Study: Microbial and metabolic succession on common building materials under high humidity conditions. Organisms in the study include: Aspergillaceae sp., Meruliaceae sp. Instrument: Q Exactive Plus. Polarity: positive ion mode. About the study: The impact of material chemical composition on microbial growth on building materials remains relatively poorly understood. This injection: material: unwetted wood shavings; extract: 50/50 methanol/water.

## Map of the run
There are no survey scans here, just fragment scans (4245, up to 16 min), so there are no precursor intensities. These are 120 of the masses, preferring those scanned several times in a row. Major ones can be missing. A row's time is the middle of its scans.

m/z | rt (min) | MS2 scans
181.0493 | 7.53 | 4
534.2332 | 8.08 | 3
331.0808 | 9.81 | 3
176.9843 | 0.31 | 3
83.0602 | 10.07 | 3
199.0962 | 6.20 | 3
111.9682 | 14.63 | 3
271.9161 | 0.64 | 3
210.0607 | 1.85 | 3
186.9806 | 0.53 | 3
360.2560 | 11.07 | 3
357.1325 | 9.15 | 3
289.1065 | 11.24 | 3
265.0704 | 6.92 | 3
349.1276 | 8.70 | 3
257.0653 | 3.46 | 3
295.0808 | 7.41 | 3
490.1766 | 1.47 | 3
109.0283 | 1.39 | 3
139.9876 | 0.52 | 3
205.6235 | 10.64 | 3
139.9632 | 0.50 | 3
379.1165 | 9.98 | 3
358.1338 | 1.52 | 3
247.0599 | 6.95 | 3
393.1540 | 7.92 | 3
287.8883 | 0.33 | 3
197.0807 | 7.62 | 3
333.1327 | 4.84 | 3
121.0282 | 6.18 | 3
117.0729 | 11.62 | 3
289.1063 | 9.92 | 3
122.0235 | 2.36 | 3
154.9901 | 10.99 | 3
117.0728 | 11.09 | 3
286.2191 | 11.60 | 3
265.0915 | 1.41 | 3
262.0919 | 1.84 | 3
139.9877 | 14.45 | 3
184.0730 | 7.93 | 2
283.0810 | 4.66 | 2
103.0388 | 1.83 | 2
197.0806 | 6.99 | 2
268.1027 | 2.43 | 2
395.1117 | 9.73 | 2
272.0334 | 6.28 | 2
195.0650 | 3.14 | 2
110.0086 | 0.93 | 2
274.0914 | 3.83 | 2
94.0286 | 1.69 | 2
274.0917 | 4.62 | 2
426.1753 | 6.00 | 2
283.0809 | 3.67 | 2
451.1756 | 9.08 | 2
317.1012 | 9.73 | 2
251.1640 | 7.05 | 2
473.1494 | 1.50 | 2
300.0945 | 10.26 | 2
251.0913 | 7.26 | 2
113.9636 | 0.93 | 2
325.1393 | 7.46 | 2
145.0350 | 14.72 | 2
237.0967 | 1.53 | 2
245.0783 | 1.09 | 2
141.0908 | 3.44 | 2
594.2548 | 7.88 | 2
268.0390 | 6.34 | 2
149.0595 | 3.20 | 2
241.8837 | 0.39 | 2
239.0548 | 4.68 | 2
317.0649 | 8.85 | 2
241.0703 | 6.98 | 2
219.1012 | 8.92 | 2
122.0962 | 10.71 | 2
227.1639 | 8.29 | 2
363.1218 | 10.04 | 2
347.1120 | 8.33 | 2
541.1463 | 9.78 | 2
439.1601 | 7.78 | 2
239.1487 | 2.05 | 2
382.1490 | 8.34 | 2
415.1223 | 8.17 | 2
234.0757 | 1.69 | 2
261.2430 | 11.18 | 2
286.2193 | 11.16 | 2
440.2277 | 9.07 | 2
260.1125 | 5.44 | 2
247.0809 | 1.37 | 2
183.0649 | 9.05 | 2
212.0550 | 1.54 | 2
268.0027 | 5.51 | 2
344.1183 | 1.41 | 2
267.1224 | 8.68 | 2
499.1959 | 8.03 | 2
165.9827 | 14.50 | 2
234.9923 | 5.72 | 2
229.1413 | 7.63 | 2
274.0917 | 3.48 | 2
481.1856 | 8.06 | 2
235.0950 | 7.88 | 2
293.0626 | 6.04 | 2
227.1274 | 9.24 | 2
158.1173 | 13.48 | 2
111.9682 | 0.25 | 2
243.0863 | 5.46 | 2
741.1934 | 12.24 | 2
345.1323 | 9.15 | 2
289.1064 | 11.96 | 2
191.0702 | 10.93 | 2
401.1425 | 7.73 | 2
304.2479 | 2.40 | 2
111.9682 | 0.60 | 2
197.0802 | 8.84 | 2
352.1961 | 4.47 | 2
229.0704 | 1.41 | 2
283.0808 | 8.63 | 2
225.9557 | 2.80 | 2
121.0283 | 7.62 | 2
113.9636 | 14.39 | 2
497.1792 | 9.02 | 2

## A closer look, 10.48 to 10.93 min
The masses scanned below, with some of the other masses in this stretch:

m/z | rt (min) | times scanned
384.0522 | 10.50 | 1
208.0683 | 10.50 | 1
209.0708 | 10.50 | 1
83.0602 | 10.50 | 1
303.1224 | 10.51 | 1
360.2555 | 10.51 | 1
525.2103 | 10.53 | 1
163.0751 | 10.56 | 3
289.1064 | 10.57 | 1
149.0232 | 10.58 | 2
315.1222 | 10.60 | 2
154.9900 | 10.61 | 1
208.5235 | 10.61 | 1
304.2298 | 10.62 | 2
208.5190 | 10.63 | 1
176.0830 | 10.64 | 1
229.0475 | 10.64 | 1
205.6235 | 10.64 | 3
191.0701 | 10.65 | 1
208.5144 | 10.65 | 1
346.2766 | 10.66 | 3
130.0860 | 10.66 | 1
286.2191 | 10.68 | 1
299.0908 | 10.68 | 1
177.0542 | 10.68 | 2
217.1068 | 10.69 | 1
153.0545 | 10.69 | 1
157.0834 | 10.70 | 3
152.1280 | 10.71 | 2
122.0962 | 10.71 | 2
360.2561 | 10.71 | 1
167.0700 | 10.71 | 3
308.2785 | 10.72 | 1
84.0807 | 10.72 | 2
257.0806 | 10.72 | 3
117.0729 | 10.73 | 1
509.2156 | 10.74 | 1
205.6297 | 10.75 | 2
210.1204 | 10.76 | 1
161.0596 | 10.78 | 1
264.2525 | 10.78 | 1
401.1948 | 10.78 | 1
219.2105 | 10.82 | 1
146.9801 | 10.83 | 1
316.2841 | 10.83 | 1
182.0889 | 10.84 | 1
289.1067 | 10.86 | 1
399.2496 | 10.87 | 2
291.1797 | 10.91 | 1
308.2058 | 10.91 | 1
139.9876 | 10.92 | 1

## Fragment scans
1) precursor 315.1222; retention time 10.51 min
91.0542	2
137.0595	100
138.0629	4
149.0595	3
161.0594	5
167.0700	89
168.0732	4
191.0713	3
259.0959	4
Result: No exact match. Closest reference: Pterocarpin methylether, COc1ccc2c(c1)OCC1c3cc4c(cc3OC21)OCO4 ([M+H]+ 299.0914), shifted by +16.0313 (+CH4). Likely C18H18O5, observed as [M+H]+. The formula is firmer than the structure.
Fragment ions:
137.0595 C8H9O2+
149.0595 C9H9O2+
161.0594 C10H9O2+
167.0700 C9H11O3+
191.0713 C11H11O3+

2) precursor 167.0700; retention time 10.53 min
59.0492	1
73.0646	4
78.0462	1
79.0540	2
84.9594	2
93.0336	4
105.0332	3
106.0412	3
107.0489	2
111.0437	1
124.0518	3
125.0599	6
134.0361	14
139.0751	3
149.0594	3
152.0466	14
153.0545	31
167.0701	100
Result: Composition C9H11O3+; not identified further. (p = 1.00). Likely class: Organooxygen compounds.
Fragment ions:
79.0540 C6H7+ loss of C3H4O3
93.0336 C6H5O+ loss of C3H6O2
105.0332 C7H5O+ loss of C2H6O2
107.0489 C7H7O+ loss of C2H4O2
111.0437 C6H7O2+ loss of C3H4O
124.0518 C7H8O2+•
125.0599 C7H9O2+ loss of C2H2O
134.0361 C8H6O2+•
139.0751 C8H11O2+ loss of CO
149.0594 C9H9O2+ loss of H2O
152.0466 C8H8O3+•
153.0545 C8H9O3+ loss of CH2
167.0701 precursor

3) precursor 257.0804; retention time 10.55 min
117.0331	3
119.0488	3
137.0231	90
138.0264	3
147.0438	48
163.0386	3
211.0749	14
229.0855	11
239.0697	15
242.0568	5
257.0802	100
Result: C15H13O4+; most likely C15H12O4 as [M+H]+. No structure assigned. (p = 0.86).
Structure candidates for C15H12O4 [M+H]+, most likely first:
0.25 isoliquiritigenin, O=C(C=Cc1ccc(O)cc1)c1ccc(O)cc1O
0.11 Liquiritigenin, O=C1CC(c2ccc(O)cc2)Oc2cc(O)ccc21
0.08 O=C1C(=C2C=CC(O)=CC2)COc2cc(O)ccc21
0.04 2-Dehydro-O-desmethylangolensin, C=C(C(=O)c1ccc(O)cc1O)c1ccc(O)cc1
0.52 not listed
Fragment ions:
137.0231 C7H5O3+
147.0438 C9H7O2+
211.0749 C14H11O2+ loss of CH2O2
229.0855 C14H13O3+ loss of CO
239.0697 C15H11O3+ loss of H2O
257.0802 precursor

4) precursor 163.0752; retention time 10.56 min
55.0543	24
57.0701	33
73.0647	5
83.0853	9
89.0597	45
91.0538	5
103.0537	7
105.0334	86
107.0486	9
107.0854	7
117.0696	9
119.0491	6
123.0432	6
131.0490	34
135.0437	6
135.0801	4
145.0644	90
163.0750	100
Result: Composition C10H11O2+; not identified further. (p = 1.00).
Fragment ions:
55.0543 C4H7+
91.0538 C7H7+ loss of C3H4O2
103.0537 C8H7+ loss of C2H4O2
105.0334 C7H5O+ loss of C3H6O
107.0486 C7H7O+ loss of C3H4O
107.0854 C8H11+ loss of C2O2
117.0696 C9H9+ loss of CH2O2
119.0491 C8H7O+ loss of C2H4O
123.0432 C7H7O2+ loss of C3H4
131.0490 C9H7O+ loss of CH4O
135.0437 C8H7O2+ loss of C2H4
135.0801 C9H11O+ loss of CO
145.0644 C10H9O+ loss of H2O
163.0750 precursor

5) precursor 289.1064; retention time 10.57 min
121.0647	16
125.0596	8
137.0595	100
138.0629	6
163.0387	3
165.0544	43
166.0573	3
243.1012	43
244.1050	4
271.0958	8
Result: Level 3: related to the [M+H]+ ion of 1-(2,4-dihydroxy-5-methylphenyl)-2-(4-methylphenoxy)ethanone, Cc1ccc(OCC(=O)c2cc(C)c(O)cc2O)cc1, with +O (+15.9949 Da). So [M+H]+ of C16H16O5. Treat the relationship as a lead only.
Fragment ions:
121.0647 C8H9O+
125.0596 C7H9O2+
137.0595 C8H9O2+
163.0387 C9H7O3+
165.0544 C9H9O3+
243.1012 C15H15O3+ loss of CH2O2
271.0958 C16H15O4+ loss of H2O

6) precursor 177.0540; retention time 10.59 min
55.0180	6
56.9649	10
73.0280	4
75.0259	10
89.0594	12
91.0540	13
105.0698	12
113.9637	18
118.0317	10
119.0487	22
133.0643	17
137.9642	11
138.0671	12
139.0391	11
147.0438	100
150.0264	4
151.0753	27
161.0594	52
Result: C10H9O3+; most likely C10H8O3 as [M+H]+. No structure assigned. (p = 0.83).
Fragment ions:
55.0180 C3H3O+
91.0540 C7H7+ loss of C3H2O3
105.0698 C8H9+ loss of C2O3
119.0487 C8H7O+ loss of C2H2O2
133.0643 C9H9O+ loss of CO2
139.0391 C7H7O3+ loss of C3H2
147.0438 C9H7O2+ loss of CH2O

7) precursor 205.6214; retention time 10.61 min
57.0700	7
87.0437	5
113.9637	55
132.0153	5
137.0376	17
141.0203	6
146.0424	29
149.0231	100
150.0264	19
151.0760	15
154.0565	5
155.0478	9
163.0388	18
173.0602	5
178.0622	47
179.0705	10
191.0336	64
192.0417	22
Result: No confident match or formula.

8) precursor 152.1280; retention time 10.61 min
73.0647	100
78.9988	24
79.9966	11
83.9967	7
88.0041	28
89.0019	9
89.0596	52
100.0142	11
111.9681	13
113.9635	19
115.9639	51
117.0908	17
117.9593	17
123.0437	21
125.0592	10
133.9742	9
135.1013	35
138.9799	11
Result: [M+NH4]+ of C6H14O3; best candidate, uncertain: 2-(2-Ethoxyethoxy)ethanol, CCOCCOCCO. Much of the strong signal is not assigned to this ion.

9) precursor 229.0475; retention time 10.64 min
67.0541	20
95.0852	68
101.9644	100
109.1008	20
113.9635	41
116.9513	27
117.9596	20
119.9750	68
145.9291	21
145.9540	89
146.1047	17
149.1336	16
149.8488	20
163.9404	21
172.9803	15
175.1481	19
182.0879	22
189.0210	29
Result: Fragments with one fitting formula: 67.0541 C5H7+.

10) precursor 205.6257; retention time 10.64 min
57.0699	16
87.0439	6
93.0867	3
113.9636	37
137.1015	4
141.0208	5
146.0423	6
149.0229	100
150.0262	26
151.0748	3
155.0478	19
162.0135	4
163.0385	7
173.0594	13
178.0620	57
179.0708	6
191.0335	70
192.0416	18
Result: No confident match or formula.

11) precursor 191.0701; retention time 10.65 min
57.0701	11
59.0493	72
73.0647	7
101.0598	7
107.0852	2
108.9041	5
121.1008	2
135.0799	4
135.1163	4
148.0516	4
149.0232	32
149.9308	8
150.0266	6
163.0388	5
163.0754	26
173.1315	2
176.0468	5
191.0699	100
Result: Composition C11H11O3+; not identified further. (p = 0.97).
Fragment ions:
59.0493 C3H7O+
135.0799 C9H11O+ loss of C2O2
149.0232 C8H5O3+ loss of C3H6
163.0388 C9H7O3+ loss of C2H4
163.0754 C10H11O2+ loss of CO
191.0699 precursor

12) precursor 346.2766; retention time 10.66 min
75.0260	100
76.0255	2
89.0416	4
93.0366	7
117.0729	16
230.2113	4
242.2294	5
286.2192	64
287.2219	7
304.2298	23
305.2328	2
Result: Neutral losses: C3H6 to 304.2298. Ranked ion formulas (unconfirmed): C19H40NO2S+ 0.29.

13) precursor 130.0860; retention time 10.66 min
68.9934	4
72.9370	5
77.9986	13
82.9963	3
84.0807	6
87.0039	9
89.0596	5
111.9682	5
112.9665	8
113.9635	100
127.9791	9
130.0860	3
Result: Composition C6H12NO2+; not identified further. Much of the strong signal is not assigned to this ion.

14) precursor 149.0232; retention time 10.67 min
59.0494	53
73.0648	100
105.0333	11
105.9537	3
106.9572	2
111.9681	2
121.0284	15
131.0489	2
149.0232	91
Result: Best ion formula, uncertain: C8H5O3+. May be an in-source fragment. Much of the strong signal is not assigned to this ion.

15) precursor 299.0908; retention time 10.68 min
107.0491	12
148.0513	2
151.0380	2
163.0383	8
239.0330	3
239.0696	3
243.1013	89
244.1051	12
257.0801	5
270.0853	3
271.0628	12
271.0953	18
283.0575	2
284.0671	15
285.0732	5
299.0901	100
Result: C17H15O5+; most likely C17H14O5 as [M+H]+. No structure assigned. (p = 0.98).
Fragment ions:
107.0491 C7H7O+
163.0383 C9H7O3+
243.1013 C15H15O3+ loss of C2O2
257.0801 C15H13O4+ loss of C2H2O
271.0953 C16H15O4+ loss of CO
284.0671 C16H12O5+•
299.0901 precursor

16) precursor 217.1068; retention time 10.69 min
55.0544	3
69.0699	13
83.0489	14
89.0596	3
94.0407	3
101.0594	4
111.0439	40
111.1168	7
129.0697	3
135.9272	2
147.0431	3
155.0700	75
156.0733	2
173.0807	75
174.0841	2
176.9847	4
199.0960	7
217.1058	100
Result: [M+H]+ of C10H16O5; a weak lead is Lactone G (AA-DEG), O=C1CCCCC(=O)OCCOCCO1 or something close to it. (p = 0.66).
Structure candidates, most likely first:
0.47 Lactone G (AA-DEG), O=C1CCCCC(=O)OCCOCCO1 as [M+H]+
0.07 bis(2-hydroxyethyl) hexanedioate, O=C(CCCCC(=O)OCCO)OCCO as [M+H-H2O]+
0.06 6-[2-(2-hydroxyethoxy)ethoxy]-6-oxohexanoic acid, O=C(O)CCCCC(=O)OCCOCCO as [M+H-H2O]+
0.40 not listed
Fragment ions:
69.0699 C5H9+
83.0489 C5H7O+
101.0594 C5H9O2+
111.0439 C6H7O2+
111.1168 C8H15+
155.0700 C8H11O3+ loss of C2H6O2
173.0807 C8H13O4+ loss of C2H4O
199.0960 C10H15O4+ loss of H2O
217.1058 precursor

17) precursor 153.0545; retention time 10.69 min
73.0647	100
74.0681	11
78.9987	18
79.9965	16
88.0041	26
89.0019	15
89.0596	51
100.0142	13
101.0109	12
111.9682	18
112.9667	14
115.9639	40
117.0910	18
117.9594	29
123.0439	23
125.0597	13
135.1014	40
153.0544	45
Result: C8H9O3+; most likely C8H8O3 as [M+H]+. No structure assigned.

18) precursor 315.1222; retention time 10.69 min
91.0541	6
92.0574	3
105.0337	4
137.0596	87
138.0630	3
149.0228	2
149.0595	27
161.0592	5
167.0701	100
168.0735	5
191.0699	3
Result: C18H19O5+; most likely C18H18O5 as [M+H]+. No structure assigned. (p = 0.90).
Fragment ions:
91.0541 C7H7+
137.0596 C8H9O2+
149.0595 C9H9O2+
161.0592 C10H9O2+
167.0701 C9H11O3+

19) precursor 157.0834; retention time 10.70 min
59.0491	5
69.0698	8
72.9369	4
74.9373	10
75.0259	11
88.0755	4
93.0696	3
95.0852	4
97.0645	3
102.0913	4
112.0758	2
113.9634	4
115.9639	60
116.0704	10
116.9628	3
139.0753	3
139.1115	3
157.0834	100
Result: Best ion formula, uncertain: C6H14NaO3+. This spectrum alone may not be enough to confirm it.

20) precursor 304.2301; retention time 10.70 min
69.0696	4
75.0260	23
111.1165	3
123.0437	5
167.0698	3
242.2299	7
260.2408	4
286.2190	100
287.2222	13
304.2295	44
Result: Neutral losses: H2O to 286.2190. Ranked ion formulas (unconfirmed): C16H34NO2S+ 0.47.

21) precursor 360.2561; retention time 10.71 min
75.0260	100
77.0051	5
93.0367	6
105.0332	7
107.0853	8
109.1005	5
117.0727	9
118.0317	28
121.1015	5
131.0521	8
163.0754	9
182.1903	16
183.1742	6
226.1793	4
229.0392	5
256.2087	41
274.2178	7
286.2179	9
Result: Ranked ion formulas (unconfirmed): C19H38NO3S+ 0.80. If right, neutral C19H37NO3S, [M+H]+. If C19H38NO3S+: fragment formulas: 286.2179 C16H32NOS+, 256.2087 C15H30NS+, 226.1793 C13H24NO2+, 183.1742 C12H23O+, 182.1903 C12H24N+, 163.0754 C10H11O2+, 131.0521 C6H11OS+, 121.1015 C9H13+, 118.0317 C4H8NOS+, 117.0727 C6H13S+, 109.1005 C8H13+, 107.0853 C8H11+, 105.0332 C7H5O+, 93.0367 C3H9OS+, 77.0051 C2H5OS+, 75.0260 C3H7S+.

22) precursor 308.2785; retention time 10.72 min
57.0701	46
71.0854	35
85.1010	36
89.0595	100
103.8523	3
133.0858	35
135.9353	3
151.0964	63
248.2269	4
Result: C16H38NO4+; most likely C16H34O4 as [M+NH4]+. No structure assigned. (p = 0.96). Likely class: Organooxygen compounds.
Structure candidates for C16H34O4 [M+NH4]+, most likely first:
0.49 2-[2-(2-decoxyethoxy)ethoxy]ethanol, CCCCCCCCCCOCCOCCOCCO
0.14 2-[2-[2-(8-methylnonoxy)ethoxy]ethoxy]ethanol, CC(C)CCCCCCCOCCOCCOCCO
0.06 2-[2-[2-(3-methylnonoxy)ethoxy]ethoxy]ethanol, CCCCCCC(C)CCOCCOCCOCCO
0.04 2-[2-[2-(7-methylnonoxy)ethoxy]ethoxy]ethanol, CCC(C)CCCCCCOCCOCCOCCO
0.27 not listed
Fragment ions:
57.0701 C4H9+
71.0854 C5H11+
85.1010 C6H13+
151.0964 C6H15O4+

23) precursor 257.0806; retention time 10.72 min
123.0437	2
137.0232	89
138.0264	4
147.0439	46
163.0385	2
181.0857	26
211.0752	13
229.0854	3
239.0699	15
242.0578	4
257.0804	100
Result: C15H13O4+; most likely C15H12O4 as [M+H]+. No structure assigned. (p = 0.85).
Structure candidates for C15H12O4 [M+H]+, most likely first:
0.24 isoliquiritigenin, O=C(C=Cc1ccc(O)cc1)c1ccc(O)cc1O
0.11 Liquiritigenin, O=C1CC(c2ccc(O)cc2)Oc2cc(O)ccc21
0.08 O=C1C(=C2C=CC(O)=CC2)COc2cc(O)ccc21
0.04 2-Dehydro-O-desmethylangolensin, C=C(C(=O)c1ccc(O)cc1O)c1ccc(O)cc1
0.53 not listed
Fragment ions:
137.0232 C7H5O3+
147.0439 C9H7O2+
211.0752 C14H11O2+ loss of CH2O2
239.0699 C15H11O3+ loss of H2O
257.0804 precursor

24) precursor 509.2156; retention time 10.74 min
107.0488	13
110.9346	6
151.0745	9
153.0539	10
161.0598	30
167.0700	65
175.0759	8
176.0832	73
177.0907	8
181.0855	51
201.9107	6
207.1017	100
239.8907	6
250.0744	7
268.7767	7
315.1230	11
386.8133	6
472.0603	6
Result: Ranked ion formulas (unconfirmed): C29H33O8+ 0.39.

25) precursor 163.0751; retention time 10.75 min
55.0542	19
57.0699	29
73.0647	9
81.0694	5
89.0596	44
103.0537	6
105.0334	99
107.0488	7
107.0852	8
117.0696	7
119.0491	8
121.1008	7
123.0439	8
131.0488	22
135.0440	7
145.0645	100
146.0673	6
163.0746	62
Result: Composition C10H11O2+; not identified further. (p = 1.00).
Fragment ions:
55.0542 C4H7+
81.0694 C6H9+ loss of C4H2O2
103.0537 C8H7+ loss of C2H4O2
105.0334 C7H5O+ loss of C3H6O
107.0488 C7H7O+ loss of C3H4O
107.0852 C8H11+ loss of C2O2
117.0696 C9H9+ loss of CH2O2
119.0491 C8H7O+ loss of C2H4O
123.0439 C7H7O2+ loss of C3H4
131.0488 C9H7O+ loss of CH4O
135.0440 C8H7O2+ loss of C2H4
145.0645 C10H9O+ loss of H2O
163.0746 precursor

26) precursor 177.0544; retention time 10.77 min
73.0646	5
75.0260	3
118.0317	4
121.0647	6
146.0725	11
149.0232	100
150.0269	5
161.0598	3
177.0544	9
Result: [M+H-H2O]+ of C10H10O4; a weak lead is Monoethyl phthalate, CCOC(=O)c1ccccc1C(=O)O or something close to it. (p = 0.58).
Structure candidates for C10H10O4 [M+H-H2O]+, most likely first:
0.10 Monoethyl phthalate, CCOC(=O)c1ccccc1C(=O)O
0.90 not listed
Fragment ions:
121.0647 C8H9O+ loss of C2O2
149.0232 C8H5O3+ loss of C2H4
177.0544 precursor

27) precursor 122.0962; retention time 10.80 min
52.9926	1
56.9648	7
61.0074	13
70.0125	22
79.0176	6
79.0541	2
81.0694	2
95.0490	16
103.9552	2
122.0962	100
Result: Best ion formula, uncertain: C8H12N+. This spectrum alone may not be enough to confirm it.

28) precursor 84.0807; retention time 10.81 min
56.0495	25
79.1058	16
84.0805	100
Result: Composition C5H10N+; not identified further. This scan alone may not settle the call. (p = 0.98).
Structure candidates for C5H11NO [M+H-H2O]+, most likely first:
0.16 Prolinol, OCC1CCCN1
0.84 not listed
Fragment ions:
56.0495 C3H6N+ loss of C2H4
84.0805 precursor

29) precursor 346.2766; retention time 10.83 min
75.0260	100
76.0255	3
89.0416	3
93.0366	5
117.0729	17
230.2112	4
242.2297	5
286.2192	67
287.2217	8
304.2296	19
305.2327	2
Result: Neutral losses: C3H6 to 304.2296. Ranked ion formulas (unconfirmed): C19H40NO2S+ 0.21.

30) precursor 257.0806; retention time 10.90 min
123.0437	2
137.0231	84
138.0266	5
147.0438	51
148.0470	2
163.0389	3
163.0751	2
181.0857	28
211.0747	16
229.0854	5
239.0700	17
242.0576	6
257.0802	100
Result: C15H13O4+; most likely C15H12O4 as [M+H]+. No structure assigned. (p = 0.85).
Structure candidates for C15H12O4 [M+H]+, most likely first:
0.24 isoliquiritigenin, O=C(C=Cc1ccc(O)cc1)c1ccc(O)cc1O
0.11 Liquiritigenin, O=C1CC(c2ccc(O)cc2)Oc2cc(O)ccc21
0.08 O=C1C(=C2C=CC(O)=CC2)COc2cc(O)ccc21
0.04 2-Dehydro-O-desmethylangolensin, C=C(C(=O)c1ccc(O)cc1O)c1ccc(O)cc1
0.53 not listed
Fragment ions:
137.0231 C7H5O3+
147.0438 C9H7O2+
211.0747 C14H11O2+ loss of CH2O2
229.0854 C14H13O3+ loss of CO
239.0700 C15H11O3+ loss of H2O
257.0802 precursor

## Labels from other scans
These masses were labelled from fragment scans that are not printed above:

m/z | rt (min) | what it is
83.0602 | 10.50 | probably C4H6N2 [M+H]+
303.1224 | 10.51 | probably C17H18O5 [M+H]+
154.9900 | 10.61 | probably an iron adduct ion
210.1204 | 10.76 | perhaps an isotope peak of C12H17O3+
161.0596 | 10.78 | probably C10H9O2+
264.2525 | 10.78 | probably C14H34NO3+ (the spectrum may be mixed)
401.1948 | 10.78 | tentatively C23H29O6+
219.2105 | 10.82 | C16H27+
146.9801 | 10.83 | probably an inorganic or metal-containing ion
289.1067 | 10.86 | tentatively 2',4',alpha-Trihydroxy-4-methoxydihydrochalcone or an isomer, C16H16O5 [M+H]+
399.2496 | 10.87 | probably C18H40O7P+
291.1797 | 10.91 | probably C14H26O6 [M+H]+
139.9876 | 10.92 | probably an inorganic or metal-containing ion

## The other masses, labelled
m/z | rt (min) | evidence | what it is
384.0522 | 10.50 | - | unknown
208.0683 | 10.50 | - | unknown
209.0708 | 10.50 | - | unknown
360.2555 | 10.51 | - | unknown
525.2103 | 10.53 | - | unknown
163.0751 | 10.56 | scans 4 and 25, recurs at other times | C10H11O2+ (perhaps background, or a peak's tail)
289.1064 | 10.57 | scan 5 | probably C16H16O5 [M+H]+
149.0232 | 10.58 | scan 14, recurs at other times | tentatively C8H5O3+ (the spectrum may be mixed) (perhaps background, or a peak's tail)
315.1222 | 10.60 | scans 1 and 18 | probably C18H18O5 [M+H]+
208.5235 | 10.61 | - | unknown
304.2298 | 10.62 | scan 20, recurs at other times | unknown (perhaps background, or a peak's tail)
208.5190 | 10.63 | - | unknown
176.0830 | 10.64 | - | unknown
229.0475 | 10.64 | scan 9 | unknown
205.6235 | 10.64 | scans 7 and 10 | unknown
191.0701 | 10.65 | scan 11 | C11H11O3+
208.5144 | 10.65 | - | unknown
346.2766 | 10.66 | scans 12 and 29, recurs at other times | unknown (perhaps background, or a peak's tail)
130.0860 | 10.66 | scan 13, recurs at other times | probably C6H12NO2+ (the spectrum may be mixed) (perhaps background, or a peak's tail)
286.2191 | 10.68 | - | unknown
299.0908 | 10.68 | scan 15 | probably C17H14O5 [M+H]+
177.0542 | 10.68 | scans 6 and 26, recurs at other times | tentatively Monoethyl phthalate or an isomer, C10H10O4 [M+H-H2O]+, usually a lab contaminant (perhaps background, or a peak's tail)
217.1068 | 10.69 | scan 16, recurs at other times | tentatively Lactone G (AA-DEG) or an isomer, C10H16O5 [M+H]+, usually a lab contaminant (perhaps background, or a peak's tail)
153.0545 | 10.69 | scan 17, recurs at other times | probably C8H8O3 [M+H]+ (perhaps background, or a peak's tail)
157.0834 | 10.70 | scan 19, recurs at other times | tentatively C6H14NaO3+ (perhaps background, or a peak's tail)
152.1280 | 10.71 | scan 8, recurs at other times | tentatively 2-(2-Ethoxyethoxy)ethanol, C6H14O3 [M+NH4]+ (the spectrum may be mixed), usually a lab contaminant (perhaps background, or a peak's tail)
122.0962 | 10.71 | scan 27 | tentatively C8H12N+
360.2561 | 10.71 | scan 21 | unknown
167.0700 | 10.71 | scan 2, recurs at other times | C9H11O3+ (perhaps background, or a peak's tail)
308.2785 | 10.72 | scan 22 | probably C16H34O4 [M+NH4]+
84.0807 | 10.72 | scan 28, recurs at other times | probably C5H10N+ (perhaps background, or a peak's tail)
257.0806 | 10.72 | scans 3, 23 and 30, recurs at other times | probably C15H12O4 [M+H]+ (perhaps background, or a peak's tail)
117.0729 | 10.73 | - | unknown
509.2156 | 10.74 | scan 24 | unknown
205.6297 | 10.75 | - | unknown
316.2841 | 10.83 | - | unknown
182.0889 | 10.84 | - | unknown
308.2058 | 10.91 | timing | probably [M+NH4]+ of the molecule that gives 291.1797 (C14H26O6)

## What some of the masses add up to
- At 10.91 min, 2 masses probably come from one molecule, C14H26O6: 291.1797 [M+H]+ and 308.2058 [M+NH4]+.